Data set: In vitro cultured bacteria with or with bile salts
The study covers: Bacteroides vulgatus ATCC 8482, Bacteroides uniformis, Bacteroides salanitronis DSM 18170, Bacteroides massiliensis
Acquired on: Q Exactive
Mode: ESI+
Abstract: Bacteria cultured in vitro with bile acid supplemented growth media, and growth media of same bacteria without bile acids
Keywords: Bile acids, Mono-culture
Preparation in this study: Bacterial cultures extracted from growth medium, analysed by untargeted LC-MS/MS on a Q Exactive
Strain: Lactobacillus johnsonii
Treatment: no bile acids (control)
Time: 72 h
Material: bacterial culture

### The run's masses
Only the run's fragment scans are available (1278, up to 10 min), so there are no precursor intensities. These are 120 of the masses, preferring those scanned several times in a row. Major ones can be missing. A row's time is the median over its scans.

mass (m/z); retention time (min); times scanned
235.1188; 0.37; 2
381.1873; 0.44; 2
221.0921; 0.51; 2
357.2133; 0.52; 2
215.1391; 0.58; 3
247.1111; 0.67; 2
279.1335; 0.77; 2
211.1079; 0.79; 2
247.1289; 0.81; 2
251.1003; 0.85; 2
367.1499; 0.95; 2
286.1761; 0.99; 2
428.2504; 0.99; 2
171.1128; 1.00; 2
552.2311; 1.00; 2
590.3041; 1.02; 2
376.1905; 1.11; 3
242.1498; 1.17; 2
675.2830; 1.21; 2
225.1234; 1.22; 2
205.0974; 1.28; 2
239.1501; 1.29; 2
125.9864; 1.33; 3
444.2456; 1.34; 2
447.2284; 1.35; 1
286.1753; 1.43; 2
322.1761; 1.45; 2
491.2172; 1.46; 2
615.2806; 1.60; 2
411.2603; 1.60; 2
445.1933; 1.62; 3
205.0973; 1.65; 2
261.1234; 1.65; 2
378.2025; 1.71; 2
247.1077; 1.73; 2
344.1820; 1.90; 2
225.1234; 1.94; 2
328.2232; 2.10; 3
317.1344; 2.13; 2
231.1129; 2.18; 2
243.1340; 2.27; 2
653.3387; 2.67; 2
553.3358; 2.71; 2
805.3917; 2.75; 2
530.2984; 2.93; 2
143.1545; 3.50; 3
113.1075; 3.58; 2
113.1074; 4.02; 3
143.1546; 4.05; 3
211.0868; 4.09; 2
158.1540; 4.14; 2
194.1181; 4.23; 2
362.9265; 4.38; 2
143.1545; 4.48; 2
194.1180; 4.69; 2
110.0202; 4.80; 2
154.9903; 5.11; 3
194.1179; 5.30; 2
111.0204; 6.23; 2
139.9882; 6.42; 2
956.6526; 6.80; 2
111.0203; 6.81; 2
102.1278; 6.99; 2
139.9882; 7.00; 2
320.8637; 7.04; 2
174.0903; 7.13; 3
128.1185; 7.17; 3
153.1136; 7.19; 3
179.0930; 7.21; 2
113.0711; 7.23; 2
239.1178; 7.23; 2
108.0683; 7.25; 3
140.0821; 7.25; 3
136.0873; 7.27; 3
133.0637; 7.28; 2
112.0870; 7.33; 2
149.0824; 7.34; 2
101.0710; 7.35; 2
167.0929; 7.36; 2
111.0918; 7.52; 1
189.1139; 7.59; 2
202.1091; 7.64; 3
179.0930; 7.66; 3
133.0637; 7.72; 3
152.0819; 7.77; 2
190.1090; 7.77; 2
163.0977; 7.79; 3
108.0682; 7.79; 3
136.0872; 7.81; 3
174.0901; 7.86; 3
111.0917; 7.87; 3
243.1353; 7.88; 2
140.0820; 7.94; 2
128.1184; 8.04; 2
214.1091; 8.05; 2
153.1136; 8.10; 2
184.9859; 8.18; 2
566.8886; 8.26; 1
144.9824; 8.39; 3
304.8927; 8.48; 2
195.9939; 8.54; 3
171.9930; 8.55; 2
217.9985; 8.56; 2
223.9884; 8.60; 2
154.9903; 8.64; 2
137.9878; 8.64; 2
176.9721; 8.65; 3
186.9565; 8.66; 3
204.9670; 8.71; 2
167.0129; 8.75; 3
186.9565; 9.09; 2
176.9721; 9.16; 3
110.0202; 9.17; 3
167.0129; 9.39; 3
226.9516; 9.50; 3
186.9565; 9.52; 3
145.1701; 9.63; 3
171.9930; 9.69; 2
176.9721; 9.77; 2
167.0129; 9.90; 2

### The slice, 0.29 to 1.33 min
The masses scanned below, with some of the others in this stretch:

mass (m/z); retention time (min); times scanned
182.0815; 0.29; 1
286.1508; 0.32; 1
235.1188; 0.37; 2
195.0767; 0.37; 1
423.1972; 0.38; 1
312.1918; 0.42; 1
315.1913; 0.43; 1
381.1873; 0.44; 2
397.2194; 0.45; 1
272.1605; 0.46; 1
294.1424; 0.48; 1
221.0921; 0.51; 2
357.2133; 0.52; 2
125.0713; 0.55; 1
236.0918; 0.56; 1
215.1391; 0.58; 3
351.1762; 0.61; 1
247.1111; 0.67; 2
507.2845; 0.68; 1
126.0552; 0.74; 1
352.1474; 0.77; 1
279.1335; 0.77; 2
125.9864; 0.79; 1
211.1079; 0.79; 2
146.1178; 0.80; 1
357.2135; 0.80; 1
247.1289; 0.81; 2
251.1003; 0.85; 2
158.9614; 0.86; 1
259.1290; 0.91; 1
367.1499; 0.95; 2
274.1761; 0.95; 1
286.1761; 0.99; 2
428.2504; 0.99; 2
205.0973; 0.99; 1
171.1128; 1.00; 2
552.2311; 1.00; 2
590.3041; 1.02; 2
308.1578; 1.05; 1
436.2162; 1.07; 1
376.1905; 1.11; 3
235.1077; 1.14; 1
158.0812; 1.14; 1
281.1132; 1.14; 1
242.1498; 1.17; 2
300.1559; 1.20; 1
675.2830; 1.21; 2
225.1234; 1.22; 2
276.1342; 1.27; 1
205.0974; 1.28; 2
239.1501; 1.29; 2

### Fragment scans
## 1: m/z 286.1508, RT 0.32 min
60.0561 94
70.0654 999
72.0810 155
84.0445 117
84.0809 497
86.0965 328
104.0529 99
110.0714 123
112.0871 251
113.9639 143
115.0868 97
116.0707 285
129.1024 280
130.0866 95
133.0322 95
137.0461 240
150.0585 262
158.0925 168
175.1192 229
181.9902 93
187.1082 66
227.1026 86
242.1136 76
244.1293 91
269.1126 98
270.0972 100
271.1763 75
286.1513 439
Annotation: Likely formula C11H19N5O4 ([M+H]+, ion C11H20N5O4+). Likely class: Carboxylic acids and derivatives. A better scan would help confirm this.
Candidates for C11H19N5O4 [M+H]+, with the chance of each:
NC(N)=NCCCC(NC(=O)C1CCC(=O)N1)C(=O)O (0.15)
something else (0.85)
Annotated peaks:
m/z 286.1513 C11H20N5O4+ precursor
m/z 244.1293 C10H18N3O4+ (loss of CH2N2)
m/z 242.1136 C10H16N3O4+ (loss of CH4N2)
m/z 227.1026 C10H15N2O4+ (loss of CH5N3)
m/z 187.1082 C8H15N2O3+ (loss of C3H5N3O)
m/z 175.1192 C6H15N4O2+
m/z 158.0925 C6H12N3O2+
m/z 137.0461 C5H5N4O+
m/z 130.0866 C6H12NO2+
m/z 129.1024 C6H13N2O+
m/z 116.0707 C5H10NO2+
m/z 115.0868 C5H11N2O+
m/z 112.0871 C5H10N3+
m/z 110.0714 C5H8N3+
m/z 86.0965 C5H12N+
m/z 84.0809 C5H10N+
m/z 84.0445 C4H6NO+
m/z 72.0810 C4H10N+
m/z 70.0654 C4H8N+

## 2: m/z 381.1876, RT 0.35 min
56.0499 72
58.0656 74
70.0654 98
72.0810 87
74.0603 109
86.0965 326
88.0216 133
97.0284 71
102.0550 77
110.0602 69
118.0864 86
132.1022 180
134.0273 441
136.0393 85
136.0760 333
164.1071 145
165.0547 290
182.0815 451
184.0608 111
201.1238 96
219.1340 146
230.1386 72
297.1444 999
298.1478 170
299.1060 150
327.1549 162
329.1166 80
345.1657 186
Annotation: Tentative composition C15H29N2O9+. A better scan would help confirm this.
Annotated peaks:
m/z 345.1657 C15H25N2O7+ (loss of 2 H2O)
m/z 327.1549 C15H23N2O6+ (loss of 3 H2O)
m/z 297.1444 C14H21N2O5+
m/z 230.1386 C11H20NO4+
m/z 219.1340 C9H19N2O4+
m/z 201.1238 C9H17N2O3+
m/z 184.0608 C8H10NO4+
m/z 182.0815 C9H12NO3+
m/z 165.0547 C9H9O3+
m/z 164.1071 C10H14NO+
m/z 136.0760 C8H10NO+
m/z 136.0393 C7H6NO2+
m/z 132.1022 C6H14NO2+
m/z 118.0864 C5H12NO2+
m/z 110.0602 C6H8NO+
m/z 102.0550 C4H8NO2+
m/z 97.0284 C5H5O2+
m/z 86.0965 C5H12N+
m/z 74.0603 C3H8NO+
m/z 72.0810 C4H10N+
m/z 70.0654 C4H8N+
m/z 58.0656 C3H8N+
m/z 56.0499 C3H6N+

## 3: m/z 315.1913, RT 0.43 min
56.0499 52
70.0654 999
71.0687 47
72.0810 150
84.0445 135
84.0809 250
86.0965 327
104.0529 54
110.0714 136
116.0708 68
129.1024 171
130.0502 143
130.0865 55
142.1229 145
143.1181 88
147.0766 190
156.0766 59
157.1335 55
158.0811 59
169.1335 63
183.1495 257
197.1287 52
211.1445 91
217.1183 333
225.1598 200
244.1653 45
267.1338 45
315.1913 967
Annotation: Tentative composition C15H27N2O5+. This spectrum alone may not be enough to confirm it.
Annotated peaks:
m/z 315.1913 C15H27N2O5+ precursor
m/z 267.1338 C13H19N2O4+
m/z 225.1598 C12H21N2O2+ (loss of C3H6O3)
m/z 217.1183 C9H17N2O4+ (loss of C6H10O)
m/z 211.1445 C11H19N2O2+
m/z 197.1287 C10H17N2O2+
m/z 183.1495 C10H19N2O+
m/z 169.1335 C9H17N2O+
m/z 158.0811 C7H12NO3+
m/z 157.1335 C8H17N2O+
m/z 147.0766 C5H11N2O3+
m/z 143.1181 C7H15N2O+
m/z 142.1229 C8H16NO+
m/z 130.0865 C6H12NO2+
m/z 130.0502 C5H8NO3+
m/z 129.1024 C6H13N2O+
m/z 116.0708 C5H10NO2+
m/z 86.0965 C5H12N+
m/z 84.0809 C5H10N+
m/z 84.0445 C4H6NO+
m/z 72.0810 C4H10N+
m/z 70.0654 C4H8N+
m/z 56.0499 C3H6N+

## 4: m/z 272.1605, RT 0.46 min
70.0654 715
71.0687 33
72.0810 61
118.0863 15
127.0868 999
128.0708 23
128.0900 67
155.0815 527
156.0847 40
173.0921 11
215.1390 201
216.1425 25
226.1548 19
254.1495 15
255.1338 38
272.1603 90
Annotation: [M+H]+ of C12H21N3O4; a weak lead is Gly-Pro-Val, CC(C)C(NC(=O)C1CCCN1C(=O)CN)C(=O)O or something close to it. Likely class: Polypeptides.
Annotated peaks:
m/z 272.1603 C12H22N3O4+ precursor
m/z 215.1390 C10H19N2O3+ (loss of C2H3NO)
m/z 155.0815 C7H11N2O2+
m/z 127.0868 C6H11N2O+
m/z 72.0810 C4H10N+
m/z 70.0654 C4H8N+

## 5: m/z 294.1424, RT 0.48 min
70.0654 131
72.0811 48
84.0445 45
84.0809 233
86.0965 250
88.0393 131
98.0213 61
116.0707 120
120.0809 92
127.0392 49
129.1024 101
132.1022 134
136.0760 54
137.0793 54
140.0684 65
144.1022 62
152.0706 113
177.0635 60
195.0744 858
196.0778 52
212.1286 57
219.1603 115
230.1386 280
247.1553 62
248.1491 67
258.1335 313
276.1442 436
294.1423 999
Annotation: Elutes with scan 4, and together they fit one molecule, C12H21N3O4, as [M+H]+ there and [M+Na]+ here. From this scan alone: Small ions: 152.0706 C8H10NO2+, 144.1022 C7H14NO2+, 136.0760 C8H10NO+, 132.1022 C6H14NO2+, 129.1024 C6H13N2O+, 127.0392 C6H7O3+, 120.0809 C8H10N+, 116.0707 C5H10NO2+, 88.0393 C3H6NO2+, 86.0965 C5H12N+, 84.0809 C5H10N+, 84.0445 C4H6NO+, 72.0811 C4H10N+, 70.0654 C4H8N+. Possible markers: 86.0965 (leucine or isoleucine immonium), 84.0809 (lysine or pipecolate immonium), 70.0654 (proline immonium).

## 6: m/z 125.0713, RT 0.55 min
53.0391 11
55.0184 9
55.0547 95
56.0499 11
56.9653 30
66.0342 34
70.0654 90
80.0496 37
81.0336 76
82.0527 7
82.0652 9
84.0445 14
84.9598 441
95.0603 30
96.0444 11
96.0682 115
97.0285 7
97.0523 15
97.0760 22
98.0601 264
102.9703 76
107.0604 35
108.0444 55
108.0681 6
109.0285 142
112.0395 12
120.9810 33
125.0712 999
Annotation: Tentative composition C6H9N2O+.
Annotated peaks:
m/z 125.0712 C6H9N2O+ precursor
m/z 108.0444 C6H6NO+ (loss of NH3)
m/z 107.0604 C6H7N2+ (loss of H2O)
m/z 98.0601 C5H8NO+ (loss of HCN)
m/z 97.0760 C5H9N2+ (loss of CO)
m/z 95.0603 C5H7N2+ (loss of CH2O)
m/z 81.0336 C5H5O+ (loss of CH4N2)
m/z 80.0496 C5H6N+ (loss of CH3NO)
m/z 70.0654 C4H8N+ (loss of C2HNO)
m/z 66.0342 C4H4N+ (loss of C2H5NO)
m/z 55.0547 C4H7+ (loss of C2H2N2O)

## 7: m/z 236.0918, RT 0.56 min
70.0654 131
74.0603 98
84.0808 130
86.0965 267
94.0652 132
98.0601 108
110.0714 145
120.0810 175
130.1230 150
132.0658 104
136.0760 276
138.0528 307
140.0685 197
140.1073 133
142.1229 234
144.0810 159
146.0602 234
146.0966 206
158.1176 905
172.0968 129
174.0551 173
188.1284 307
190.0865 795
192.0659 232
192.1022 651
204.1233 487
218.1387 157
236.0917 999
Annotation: Tentative composition C12H14NO4+.
Annotated peaks:
m/z 236.0917 C12H14NO4+ precursor
m/z 192.1022 C11H14NO2+ (loss of CO2)
m/z 192.0659 C10H10NO3+ (loss of C2H4O)
m/z 190.0865 C11H12NO2+ (loss of CH2O2)
m/z 174.0551 C10H8NO2+ (loss of C2H6O2)
m/z 146.0966 C10H12N+ (loss of C2H2O4)
m/z 146.0602 C9H8NO+ (loss of C3H6O3)
m/z 144.0810 C10H10N+ (loss of C2H4O4)
m/z 136.0760 C8H10NO+
m/z 132.0658 C5H10NO3+
m/z 120.0810 C8H10N+
m/z 98.0601 C5H8NO+
m/z 94.0652 C6H8N+
m/z 84.0808 C5H10N+
m/z 74.0603 C3H8NO+
m/z 70.0654 C4H8N+

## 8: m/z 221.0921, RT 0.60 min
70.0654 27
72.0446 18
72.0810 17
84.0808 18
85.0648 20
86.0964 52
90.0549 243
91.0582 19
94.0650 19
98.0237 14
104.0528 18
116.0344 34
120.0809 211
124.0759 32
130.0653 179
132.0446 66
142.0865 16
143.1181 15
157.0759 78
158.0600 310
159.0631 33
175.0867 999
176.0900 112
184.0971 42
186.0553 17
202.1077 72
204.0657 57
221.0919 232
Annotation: [M+H]+ of C11H12N2O3; best candidate, uncertain: Oxindolylalanine, NC(CC1C(=O)Nc2ccccc21)C(=O)O.
Candidates for C11H12N2O3 [M+H]+, with the chance of each:
Oxindolylalanine, NC(CC1C(=O)Nc2ccccc21)C(=O)O (0.51)
2-(3-amino-2-oxo-3,4-dihydro-1H-quinolin-4-yl)acetic acid, NC1C(=O)Nc2ccccc2C1CC(=O)O (0.04)
something else (0.45)
Annotated peaks:
m/z 221.0919 C11H13N2O3+ precursor
m/z 204.0657 C11H10NO3+ (loss of NH3)
m/z 175.0867 C10H11N2O+ (loss of CH2O2)
m/z 158.0600 C10H8NO+ (loss of CH5NO2)
m/z 157.0759 C10H9N2+ (loss of CH2O2 + H2O)
m/z 132.0446 C8H6NO+ (loss of C3H7NO2)
m/z 130.0653 C9H8N+ (loss of C2H5NO3)
m/z 120.0809 C8H10N+
m/z 90.0549 C3H8NO2+

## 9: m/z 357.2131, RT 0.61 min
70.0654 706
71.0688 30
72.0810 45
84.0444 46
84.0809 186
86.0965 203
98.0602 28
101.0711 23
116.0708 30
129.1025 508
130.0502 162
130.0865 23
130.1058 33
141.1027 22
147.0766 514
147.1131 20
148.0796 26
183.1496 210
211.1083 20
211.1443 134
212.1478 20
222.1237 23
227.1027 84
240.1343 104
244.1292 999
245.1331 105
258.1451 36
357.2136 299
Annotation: [M+H]+ of C16H28N4O5; a weak lead is Ile-Pro-Gln, CCC(C)C(N)C(=O)N1CCCC1C(=O)NC(CCC(N)=O)C(=O)O or something close to it.
Candidates for C16H28N4O5 [M+H]+, with the chance of each:
Ile-Pro-Gln, CCC(C)C(N)C(=O)N1CCCC1C(=O)NC(CCC(N)=O)C(=O)O (0.38)
Leu-Pro-Gln, CC(C)CC(N)C(=O)N1CCCC1C(=O)NC(CCC(N)=O)C(=O)O (0.20)
something else (0.42)
Annotated peaks:
m/z 357.2136 C16H29N4O5+ precursor
m/z 244.1292 C10H18N3O4+
m/z 240.1343 C11H18N3O3+
m/z 227.1027 C10H15N2O4+
m/z 211.1443 C11H19N2O2+
m/z 183.1496 C10H19N2O+
m/z 147.0766 C5H11N2O3+
m/z 130.0502 C5H8NO3+
m/z 129.1025 C6H13N2O+
m/z 86.0965 C5H12N+
m/z 84.0809 C5H10N+
m/z 84.0444 C4H6NO+
m/z 72.0810 C4H10N+
m/z 70.0654 C4H8N+

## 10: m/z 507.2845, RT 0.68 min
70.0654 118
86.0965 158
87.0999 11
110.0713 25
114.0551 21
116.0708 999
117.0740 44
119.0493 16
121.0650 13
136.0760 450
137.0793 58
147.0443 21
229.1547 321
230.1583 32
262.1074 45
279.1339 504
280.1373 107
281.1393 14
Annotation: Small ions: 136.0760 C8H10NO+, 116.0708 C5H10NO2+, 86.0965 C5H12N+, 70.0654 C4H8N+. Possible markers: 136.0760 (tyrosine immonium), 86.0965 (leucine or isoleucine immonium).

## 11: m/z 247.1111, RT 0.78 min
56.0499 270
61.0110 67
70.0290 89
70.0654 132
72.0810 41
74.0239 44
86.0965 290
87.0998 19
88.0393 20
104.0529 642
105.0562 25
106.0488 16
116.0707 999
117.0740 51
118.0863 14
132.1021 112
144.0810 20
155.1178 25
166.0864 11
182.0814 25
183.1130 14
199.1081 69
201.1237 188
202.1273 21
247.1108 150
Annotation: [M+H]+ of C10H18N2O3S; probably Methionylproline, CSCCC(N)C(=O)N1CCCC1C(=O)O or a near isomer. Likely class: Carboxylic acids and derivatives.
Annotated peaks:
m/z 247.1108 C10H19N2O3S+ precursor
m/z 201.1237 C9H17N2O3+ (loss of CH2S)
m/z 199.1081 C9H15N2O3+ (loss of CH4S)
m/z 132.1021 C6H14NO2+
m/z 116.0707 C5H10NO2+
m/z 104.0529 C4H10NS+
m/z 86.0965 C5H12N+
m/z 74.0239 C2H4NO2+
m/z 72.0810 C4H10N+
m/z 70.0654 C4H8N+
m/z 70.0290 C3H4NO+
m/z 61.0110 C2H5S+
m/z 56.0499 C3H6N+

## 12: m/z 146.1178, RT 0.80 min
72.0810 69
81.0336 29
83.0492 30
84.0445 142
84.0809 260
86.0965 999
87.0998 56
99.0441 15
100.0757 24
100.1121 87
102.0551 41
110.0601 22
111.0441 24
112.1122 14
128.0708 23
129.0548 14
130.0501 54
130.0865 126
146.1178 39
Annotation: Ion formula C7H16NO2+; adduct and structure open.
Annotated peaks:
m/z 146.1178 C7H16NO2+ precursor
m/z 130.0865 C6H12NO2+ (loss of CH4)
m/z 102.0551 C4H8NO2+ (loss of C3H8)
m/z 100.1121 C6H14N+ (loss of CH2O2)
m/z 86.0965 C5H12N+ (loss of C2H4O2)
m/z 84.0809 C5H10N+ (loss of C2H6O2)
m/z 84.0445 C4H6NO+
m/z 72.0810 C4H10N+ (loss of C3H6O2)

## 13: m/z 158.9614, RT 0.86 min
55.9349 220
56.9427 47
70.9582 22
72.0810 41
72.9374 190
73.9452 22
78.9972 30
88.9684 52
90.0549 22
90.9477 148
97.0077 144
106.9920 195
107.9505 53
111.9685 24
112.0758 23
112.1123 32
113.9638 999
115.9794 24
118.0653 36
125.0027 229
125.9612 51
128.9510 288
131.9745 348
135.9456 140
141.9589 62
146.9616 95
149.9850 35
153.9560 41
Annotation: Likely salt cluster ion.

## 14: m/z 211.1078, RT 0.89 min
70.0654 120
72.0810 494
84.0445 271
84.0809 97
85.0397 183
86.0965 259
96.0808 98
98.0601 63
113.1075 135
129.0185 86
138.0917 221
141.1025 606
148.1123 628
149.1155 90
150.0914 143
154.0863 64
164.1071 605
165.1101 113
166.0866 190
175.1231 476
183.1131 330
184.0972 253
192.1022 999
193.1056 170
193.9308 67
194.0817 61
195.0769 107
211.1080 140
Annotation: Tentative composition C10H15N2O3+.
Annotated peaks:
m/z 211.1080 C10H15N2O3+ precursor
m/z 195.0769 C9H11N2O3+ (loss of CH4)
m/z 194.0817 C10H12NO3+ (loss of NH3)
m/z 184.0972 C9H14NO3+ (loss of HCN)
m/z 183.1131 C9H15N2O2+ (loss of CO)
m/z 166.0866 C9H12NO2+ (loss of CH3NO)
m/z 154.0863 C8H12NO2+ (loss of C2H3NO)
m/z 150.0914 C9H12NO+ (loss of CH3NO2)
m/z 141.1025 C7H13N2O+ (loss of C3H2O2)
m/z 138.0917 C8H12NO+ (loss of C2H3NO2)
m/z 113.1075 C6H13N2+ (loss of C4H2O3)
m/z 98.0601 C5H8NO+
m/z 96.0808 C6H10N+
m/z 86.0965 C5H12N+
m/z 85.0397 C3H5N2O+
m/z 84.0809 C5H10N+
m/z 84.0445 C4H6NO+
m/z 72.0810 C4H10N+
m/z 70.0654 C4H8N+

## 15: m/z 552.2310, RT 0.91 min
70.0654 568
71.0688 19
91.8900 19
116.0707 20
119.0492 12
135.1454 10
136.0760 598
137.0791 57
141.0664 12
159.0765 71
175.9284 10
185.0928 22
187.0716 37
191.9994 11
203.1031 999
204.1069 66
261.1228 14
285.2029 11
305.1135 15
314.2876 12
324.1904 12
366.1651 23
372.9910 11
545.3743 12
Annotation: [M+H]+ of C24H33N5O10; a weak lead is CC(NC(=O)C(N)CC(=O)O)C(=O)NC(Cc1ccc(O)cc1)C(=O)N1CCCC1C(=O)NC(CO)C(=O)O or something close to it. Likely class: Polypeptides.
Candidates for C24H33N5O10 [M+H]+, with the chance of each:
CC(NC(=O)C(N)CC(=O)O)C(=O)NC(Cc1ccc(O)cc1)C(=O)N1CCCC1C(=O)NC(CO)C(=O)O (0.24)
NCC(=O)NC(CCC(=O)O)C(=O)NC(Cc1ccc(O)cc1)C(=O)N1CCCC1C(=O)NC(CO)C(=O)O (in silico) (0.03)
something else (0.73)
Annotated peaks:
m/z 203.1031 C8H15N2O4+
m/z 159.0765 C6H11N2O3+
m/z 136.0760 C8H10NO+
m/z 70.0654 C4H8N+

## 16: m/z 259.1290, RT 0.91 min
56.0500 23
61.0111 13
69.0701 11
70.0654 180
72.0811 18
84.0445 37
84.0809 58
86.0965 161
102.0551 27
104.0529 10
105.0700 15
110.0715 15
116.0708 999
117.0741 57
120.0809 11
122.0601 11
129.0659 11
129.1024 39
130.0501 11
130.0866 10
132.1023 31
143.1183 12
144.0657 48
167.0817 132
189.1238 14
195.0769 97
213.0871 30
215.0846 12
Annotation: Likely formula C11H18N2O5 ([M+H]+, ion C11H19N2O5+).
Annotated peaks:
m/z 195.0769 C9H11N2O3+
m/z 167.0817 C8H11N2O2+ (loss of C3H8O3)
m/z 144.0657 C6H10NO3+
m/z 116.0708 C5H10NO2+
m/z 86.0965 C5H12N+
m/z 84.0809 C5H10N+
m/z 70.0654 C4H8N+

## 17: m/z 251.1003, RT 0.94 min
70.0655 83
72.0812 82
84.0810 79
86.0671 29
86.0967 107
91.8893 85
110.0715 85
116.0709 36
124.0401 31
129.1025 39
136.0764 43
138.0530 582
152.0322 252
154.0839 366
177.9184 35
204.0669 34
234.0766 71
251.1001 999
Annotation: Likely formula C10H16N2O4 ([M+Na]+, ion C10H16N2NaO4+). Likely class: Carboxylic acids and derivatives.
Annotated peaks:
m/z 251.1001 C10H16N2NaO4+ precursor
m/z 154.0839 C6H13NNaO2+ (loss of C4H3NO2)
m/z 152.0322 C5H7NNaO3+ (loss of C5H9NO)
m/z 138.0530 C5H9NNaO2+
m/z 136.0764 C8H10NO+
m/z 129.1025 C6H13N2O+
m/z 124.0401 C6H6NO2+
m/z 116.0709 C5H10NO2+
m/z 86.0967 C5H12N+
m/z 84.0810 C5H10N+
m/z 72.0812 C4H10N+
m/z 70.0655 C4H8N+

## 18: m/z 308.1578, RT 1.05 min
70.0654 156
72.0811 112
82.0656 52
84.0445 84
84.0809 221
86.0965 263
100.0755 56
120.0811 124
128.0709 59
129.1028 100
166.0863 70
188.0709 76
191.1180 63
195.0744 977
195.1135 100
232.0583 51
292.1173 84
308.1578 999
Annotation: Likely formula C13H23N3O4 ([M+Na]+, ion C13H23N3NaO4+).
Annotated peaks:
m/z 308.1578 C13H23N3NaO4+ precursor
m/z 195.1135 C10H15N2O2+
m/z 195.0744 C7H12N2NaO3+
m/z 191.1180 C11H15N2O+
m/z 188.0709 C11H10NO2+
m/z 166.0863 C9H12NO2+
m/z 129.1028 C6H13N2O+
m/z 128.0709 C6H10NO2+
m/z 120.0811 C8H10N+
m/z 100.0755 C5H10NO+
m/z 86.0965 C5H12N+
m/z 84.0809 C5H10N+
m/z 84.0445 C4H6NO+
m/z 82.0656 C5H8N+
m/z 72.0811 C4H10N+
m/z 70.0654 C4H8N+

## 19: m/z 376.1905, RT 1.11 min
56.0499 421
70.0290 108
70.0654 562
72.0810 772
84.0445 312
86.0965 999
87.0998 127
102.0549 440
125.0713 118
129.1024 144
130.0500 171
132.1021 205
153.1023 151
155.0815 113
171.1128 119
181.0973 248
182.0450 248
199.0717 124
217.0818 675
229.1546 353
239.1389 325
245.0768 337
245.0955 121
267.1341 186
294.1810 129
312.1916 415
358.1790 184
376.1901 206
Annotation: Likely formula C16H29N3O5S ([M+H]+, ion C16H30N3O5S+).
Candidates for C16H29N3O5S [M+H]+, with the chance of each:
CCC(C)C(NC(=O)C1CCCN1C(=O)C(N)CCS(C)=O)C(=O)O (in silico) (0.07)
CCC(C)C(NC(=O)C(CCS(C)=O)NC(=O)C1CCCN1)C(=O)O (in silico) (0.03)
something else (0.90)
Annotated peaks:
m/z 376.1901 C16H30N3O5S+ precursor
m/z 358.1790 C16H28N3O4S+ (loss of H2O)
m/z 312.1916 C15H26N3O4+ (loss of CH4OS)
m/z 294.1810 C15H24N3O3+
m/z 267.1341 C13H19N2O4+
m/z 245.0955 C10H17N2O3S+
m/z 239.1389 C12H19N2O3+
m/z 229.1546 C11H21N2O3+
m/z 217.0818 C8H13N2O5+
m/z 199.0717 C8H11N2O4+
m/z 182.0450 C8H8NO4+
m/z 181.0973 C9H13N2O2+
m/z 171.1128 C8H15N2O2+
m/z 155.0815 C7H11N2O2+
m/z 153.1023 C8H13N2O+
m/z 132.1021 C6H14NO2+
m/z 130.0500 C5H8NO3+
m/z 129.1024 C6H13N2O+
m/z 125.0713 C6H9N2O+
m/z 102.0549 C4H8NO2+
m/z 86.0965 C5H12N+
m/z 84.0445 C4H6NO+
m/z 72.0810 C4H10N+
m/z 70.0654 C4H8N+
m/z 70.0290 C3H4NO+
m/z 56.0499 C3H6N+

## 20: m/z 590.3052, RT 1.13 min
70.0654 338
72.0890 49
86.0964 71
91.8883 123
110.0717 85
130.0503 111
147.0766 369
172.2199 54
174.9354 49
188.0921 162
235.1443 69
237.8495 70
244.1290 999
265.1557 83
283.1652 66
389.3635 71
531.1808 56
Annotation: Likely formula C25H43N5O11 ([M+H]+, ion C25H44N5O11+).
Annotated peaks:
m/z 283.1652 C14H23N2O4+
m/z 265.1557 C14H21N2O3+
m/z 244.1290 C10H18N3O4+
m/z 235.1443 C13H19N2O2+
m/z 188.0921 C8H14NO4+
m/z 147.0766 C5H11N2O3+
m/z 130.0503 C5H8NO3+
m/z 110.0717 C5H8N3+
m/z 86.0964 C5H12N+
m/z 70.0654 C4H8N+

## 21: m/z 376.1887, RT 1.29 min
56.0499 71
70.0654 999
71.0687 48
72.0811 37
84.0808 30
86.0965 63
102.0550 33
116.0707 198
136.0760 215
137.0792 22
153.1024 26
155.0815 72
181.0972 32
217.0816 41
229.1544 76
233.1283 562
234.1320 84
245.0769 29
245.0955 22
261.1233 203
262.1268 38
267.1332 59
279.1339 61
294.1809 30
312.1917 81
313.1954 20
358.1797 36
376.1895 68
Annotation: Likely formula C16H29N3O5S ([M+H]+, ion C16H30N3O5S+).
Annotated peaks:
m/z 376.1895 C16H30N3O5S+ precursor
m/z 312.1917 C15H26N3O4+ (loss of CH4OS)
m/z 279.1339 C14H19N2O4+
m/z 261.1233 C14H17N2O3+
m/z 233.1283 C13H17N2O2+
m/z 229.1544 C11H21N2O3+
m/z 217.0816 C8H13N2O5+
m/z 155.0815 C7H11N2O2+
m/z 136.0760 C8H10NO+
m/z 116.0707 C5H10NO2+
m/z 86.0965 C5H12N+
m/z 70.0654 C4H8N+
m/z 56.0499 C3H6N+

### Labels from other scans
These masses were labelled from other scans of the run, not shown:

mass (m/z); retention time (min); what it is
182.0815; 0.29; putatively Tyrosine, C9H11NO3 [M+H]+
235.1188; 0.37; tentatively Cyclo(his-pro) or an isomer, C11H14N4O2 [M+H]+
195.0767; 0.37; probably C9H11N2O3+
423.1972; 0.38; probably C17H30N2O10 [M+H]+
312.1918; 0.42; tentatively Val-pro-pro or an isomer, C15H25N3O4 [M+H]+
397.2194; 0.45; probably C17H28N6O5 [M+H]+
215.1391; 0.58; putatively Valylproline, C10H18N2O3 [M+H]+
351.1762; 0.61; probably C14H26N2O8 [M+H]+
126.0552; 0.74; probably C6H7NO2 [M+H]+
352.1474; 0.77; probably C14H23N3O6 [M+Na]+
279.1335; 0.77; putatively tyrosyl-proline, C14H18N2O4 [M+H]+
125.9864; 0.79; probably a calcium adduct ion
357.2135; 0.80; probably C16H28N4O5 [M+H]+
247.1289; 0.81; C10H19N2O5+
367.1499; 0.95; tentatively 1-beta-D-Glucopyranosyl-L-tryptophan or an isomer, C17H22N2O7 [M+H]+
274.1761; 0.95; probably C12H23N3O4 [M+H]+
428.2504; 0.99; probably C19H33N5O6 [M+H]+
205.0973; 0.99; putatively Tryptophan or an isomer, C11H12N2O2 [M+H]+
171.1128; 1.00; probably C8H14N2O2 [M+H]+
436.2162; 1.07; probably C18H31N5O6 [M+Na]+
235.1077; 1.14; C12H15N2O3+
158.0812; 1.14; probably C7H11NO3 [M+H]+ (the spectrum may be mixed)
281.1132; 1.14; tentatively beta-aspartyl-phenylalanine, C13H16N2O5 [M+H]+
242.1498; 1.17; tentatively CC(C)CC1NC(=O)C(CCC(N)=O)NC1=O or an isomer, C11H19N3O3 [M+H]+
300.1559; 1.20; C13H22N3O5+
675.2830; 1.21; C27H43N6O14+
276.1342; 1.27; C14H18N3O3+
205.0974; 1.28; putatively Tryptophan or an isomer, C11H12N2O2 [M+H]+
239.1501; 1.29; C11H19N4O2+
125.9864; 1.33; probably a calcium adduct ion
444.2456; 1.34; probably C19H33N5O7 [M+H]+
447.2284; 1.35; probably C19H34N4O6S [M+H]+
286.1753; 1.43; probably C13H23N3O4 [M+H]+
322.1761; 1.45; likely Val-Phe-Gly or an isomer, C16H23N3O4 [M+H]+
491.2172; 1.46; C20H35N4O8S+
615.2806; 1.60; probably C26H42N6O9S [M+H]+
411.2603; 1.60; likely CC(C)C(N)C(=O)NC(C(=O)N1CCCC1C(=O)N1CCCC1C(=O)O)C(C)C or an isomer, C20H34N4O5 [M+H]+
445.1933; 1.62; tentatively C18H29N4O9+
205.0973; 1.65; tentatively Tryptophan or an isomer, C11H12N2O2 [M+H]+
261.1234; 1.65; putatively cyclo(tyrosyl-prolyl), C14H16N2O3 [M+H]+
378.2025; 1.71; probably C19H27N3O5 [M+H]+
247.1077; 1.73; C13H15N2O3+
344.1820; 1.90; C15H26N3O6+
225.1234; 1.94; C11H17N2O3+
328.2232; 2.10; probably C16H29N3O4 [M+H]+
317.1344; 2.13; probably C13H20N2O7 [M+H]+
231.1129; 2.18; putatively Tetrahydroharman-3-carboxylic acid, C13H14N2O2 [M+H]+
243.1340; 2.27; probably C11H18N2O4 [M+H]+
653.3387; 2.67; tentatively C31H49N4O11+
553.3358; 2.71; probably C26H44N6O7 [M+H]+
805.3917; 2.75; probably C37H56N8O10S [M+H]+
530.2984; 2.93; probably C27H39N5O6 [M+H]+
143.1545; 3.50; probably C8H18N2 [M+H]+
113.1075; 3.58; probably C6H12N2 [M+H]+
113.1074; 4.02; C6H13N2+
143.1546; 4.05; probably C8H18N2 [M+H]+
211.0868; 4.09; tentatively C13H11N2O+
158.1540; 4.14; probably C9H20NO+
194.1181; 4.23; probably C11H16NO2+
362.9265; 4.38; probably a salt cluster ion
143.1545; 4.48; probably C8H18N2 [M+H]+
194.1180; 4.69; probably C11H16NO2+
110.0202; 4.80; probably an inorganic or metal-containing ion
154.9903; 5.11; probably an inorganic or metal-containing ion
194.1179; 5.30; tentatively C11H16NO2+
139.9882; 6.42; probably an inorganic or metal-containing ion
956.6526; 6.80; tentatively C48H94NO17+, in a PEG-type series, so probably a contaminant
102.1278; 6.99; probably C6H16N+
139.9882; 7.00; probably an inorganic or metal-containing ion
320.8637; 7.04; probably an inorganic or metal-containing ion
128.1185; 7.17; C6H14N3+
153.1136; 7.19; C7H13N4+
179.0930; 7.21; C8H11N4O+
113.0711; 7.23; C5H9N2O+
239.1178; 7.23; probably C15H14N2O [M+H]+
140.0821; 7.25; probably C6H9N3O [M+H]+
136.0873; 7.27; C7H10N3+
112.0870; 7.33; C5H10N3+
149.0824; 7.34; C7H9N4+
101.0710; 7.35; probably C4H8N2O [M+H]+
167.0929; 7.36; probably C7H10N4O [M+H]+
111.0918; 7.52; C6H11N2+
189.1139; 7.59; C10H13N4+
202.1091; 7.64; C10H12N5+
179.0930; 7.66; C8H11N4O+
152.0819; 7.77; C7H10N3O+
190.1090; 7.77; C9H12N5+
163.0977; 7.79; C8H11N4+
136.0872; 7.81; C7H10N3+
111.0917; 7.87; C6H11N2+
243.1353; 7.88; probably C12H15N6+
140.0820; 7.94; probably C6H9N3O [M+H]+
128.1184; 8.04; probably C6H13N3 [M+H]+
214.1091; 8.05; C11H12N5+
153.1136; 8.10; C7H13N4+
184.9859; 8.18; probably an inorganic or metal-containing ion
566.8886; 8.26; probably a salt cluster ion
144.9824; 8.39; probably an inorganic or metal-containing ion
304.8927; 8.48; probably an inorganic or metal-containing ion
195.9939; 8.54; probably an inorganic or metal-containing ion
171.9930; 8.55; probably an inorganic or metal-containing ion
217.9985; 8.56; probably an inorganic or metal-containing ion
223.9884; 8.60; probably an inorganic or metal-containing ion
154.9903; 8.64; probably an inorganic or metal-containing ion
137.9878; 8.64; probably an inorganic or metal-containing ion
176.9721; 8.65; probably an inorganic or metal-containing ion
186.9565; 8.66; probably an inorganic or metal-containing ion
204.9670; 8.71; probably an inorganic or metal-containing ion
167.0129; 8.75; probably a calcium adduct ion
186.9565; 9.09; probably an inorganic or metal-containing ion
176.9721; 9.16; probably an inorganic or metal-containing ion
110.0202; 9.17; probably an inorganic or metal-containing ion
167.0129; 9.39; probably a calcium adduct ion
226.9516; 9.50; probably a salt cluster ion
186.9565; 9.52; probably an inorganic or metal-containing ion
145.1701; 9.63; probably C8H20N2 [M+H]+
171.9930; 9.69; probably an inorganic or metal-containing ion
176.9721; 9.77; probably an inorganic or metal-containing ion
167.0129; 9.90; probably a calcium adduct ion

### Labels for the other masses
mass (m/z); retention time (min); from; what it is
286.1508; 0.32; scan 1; probably C11H19N5O4 [M+H]+
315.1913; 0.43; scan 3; tentatively C15H27N2O5+
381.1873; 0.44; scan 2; tentatively C15H29N2O9+
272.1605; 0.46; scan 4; tentatively Gly-Pro-Val or an isomer, C12H21N3O4 [M+H]+
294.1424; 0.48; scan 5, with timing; probably [M+Na]+ of the molecule that gives 272.1605 (tentatively Gly-Pro-Val or an isomer)
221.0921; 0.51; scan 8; tentatively Oxindolylalanine, C11H12N2O3 [M+H]+
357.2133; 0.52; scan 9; tentatively Ile-Pro-Gln or an isomer, C16H28N4O5 [M+H]+
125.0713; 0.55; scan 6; tentatively C6H9N2O+
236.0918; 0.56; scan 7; tentatively C12H14NO4+
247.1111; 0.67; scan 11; likely Methionylproline or an isomer, C10H18N2O3S [M+H]+
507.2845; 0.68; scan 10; no label
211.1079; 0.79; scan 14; tentatively C10H15N2O3+
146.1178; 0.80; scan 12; C7H16NO2+
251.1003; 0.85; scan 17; probably C10H16N2O4 [M+Na]+
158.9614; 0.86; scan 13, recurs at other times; probably a salt cluster ion (perhaps background, or a peak's tail)
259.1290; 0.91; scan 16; probably C11H18N2O5 [M+H]+
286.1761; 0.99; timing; probably [M+H]+ of the molecule that gives 308.1578 (C13H23N3O4)
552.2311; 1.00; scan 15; tentatively CC(NC(=O)C(N)CC(=O)O)C(=O)NC(Cc1ccc(O)cc1)C(=O)N1CCCC1C(=O)NC(CO)C(=O)O or an isomer, C24H33N5O10 [M+H]+
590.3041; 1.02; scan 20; probably C25H43N5O11 [M+H]+
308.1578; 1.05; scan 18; probably C13H23N3O4 [M+Na]+
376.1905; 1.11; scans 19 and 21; probably C16H29N3O5S [M+H]+
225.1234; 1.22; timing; probably [M+H-NH3]+ of the molecule that gives 242.1498 (tentatively CC(C)CC1NC(=O)C(CCC(N)=O)NC1=O or an isomer)
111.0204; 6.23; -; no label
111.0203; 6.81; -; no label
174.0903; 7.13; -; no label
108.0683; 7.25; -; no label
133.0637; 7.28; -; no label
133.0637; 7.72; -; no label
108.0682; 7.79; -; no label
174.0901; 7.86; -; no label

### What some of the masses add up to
- At 0.46 min, 2 masses probably come from one molecule, tentatively Gly-Pro-Val or an isomer (C12H21N3O4): 272.1605 [M+H]+ and 294.1424 [M+Na]+.
- At 1.05 min, 2 masses probably come from one molecule, C13H23N3O4: 308.1578 [M+Na]+ and 286.1761 [M+H]+.
- At 1.17 min, 2 masses probably come from one molecule, tentatively CC(C)CC1NC(=O)C(CCC(N)=O)NC1=O or an isomer (C11H19N3O3): 242.1498 [M+H]+ and 225.1234 [M+H-NH3]+.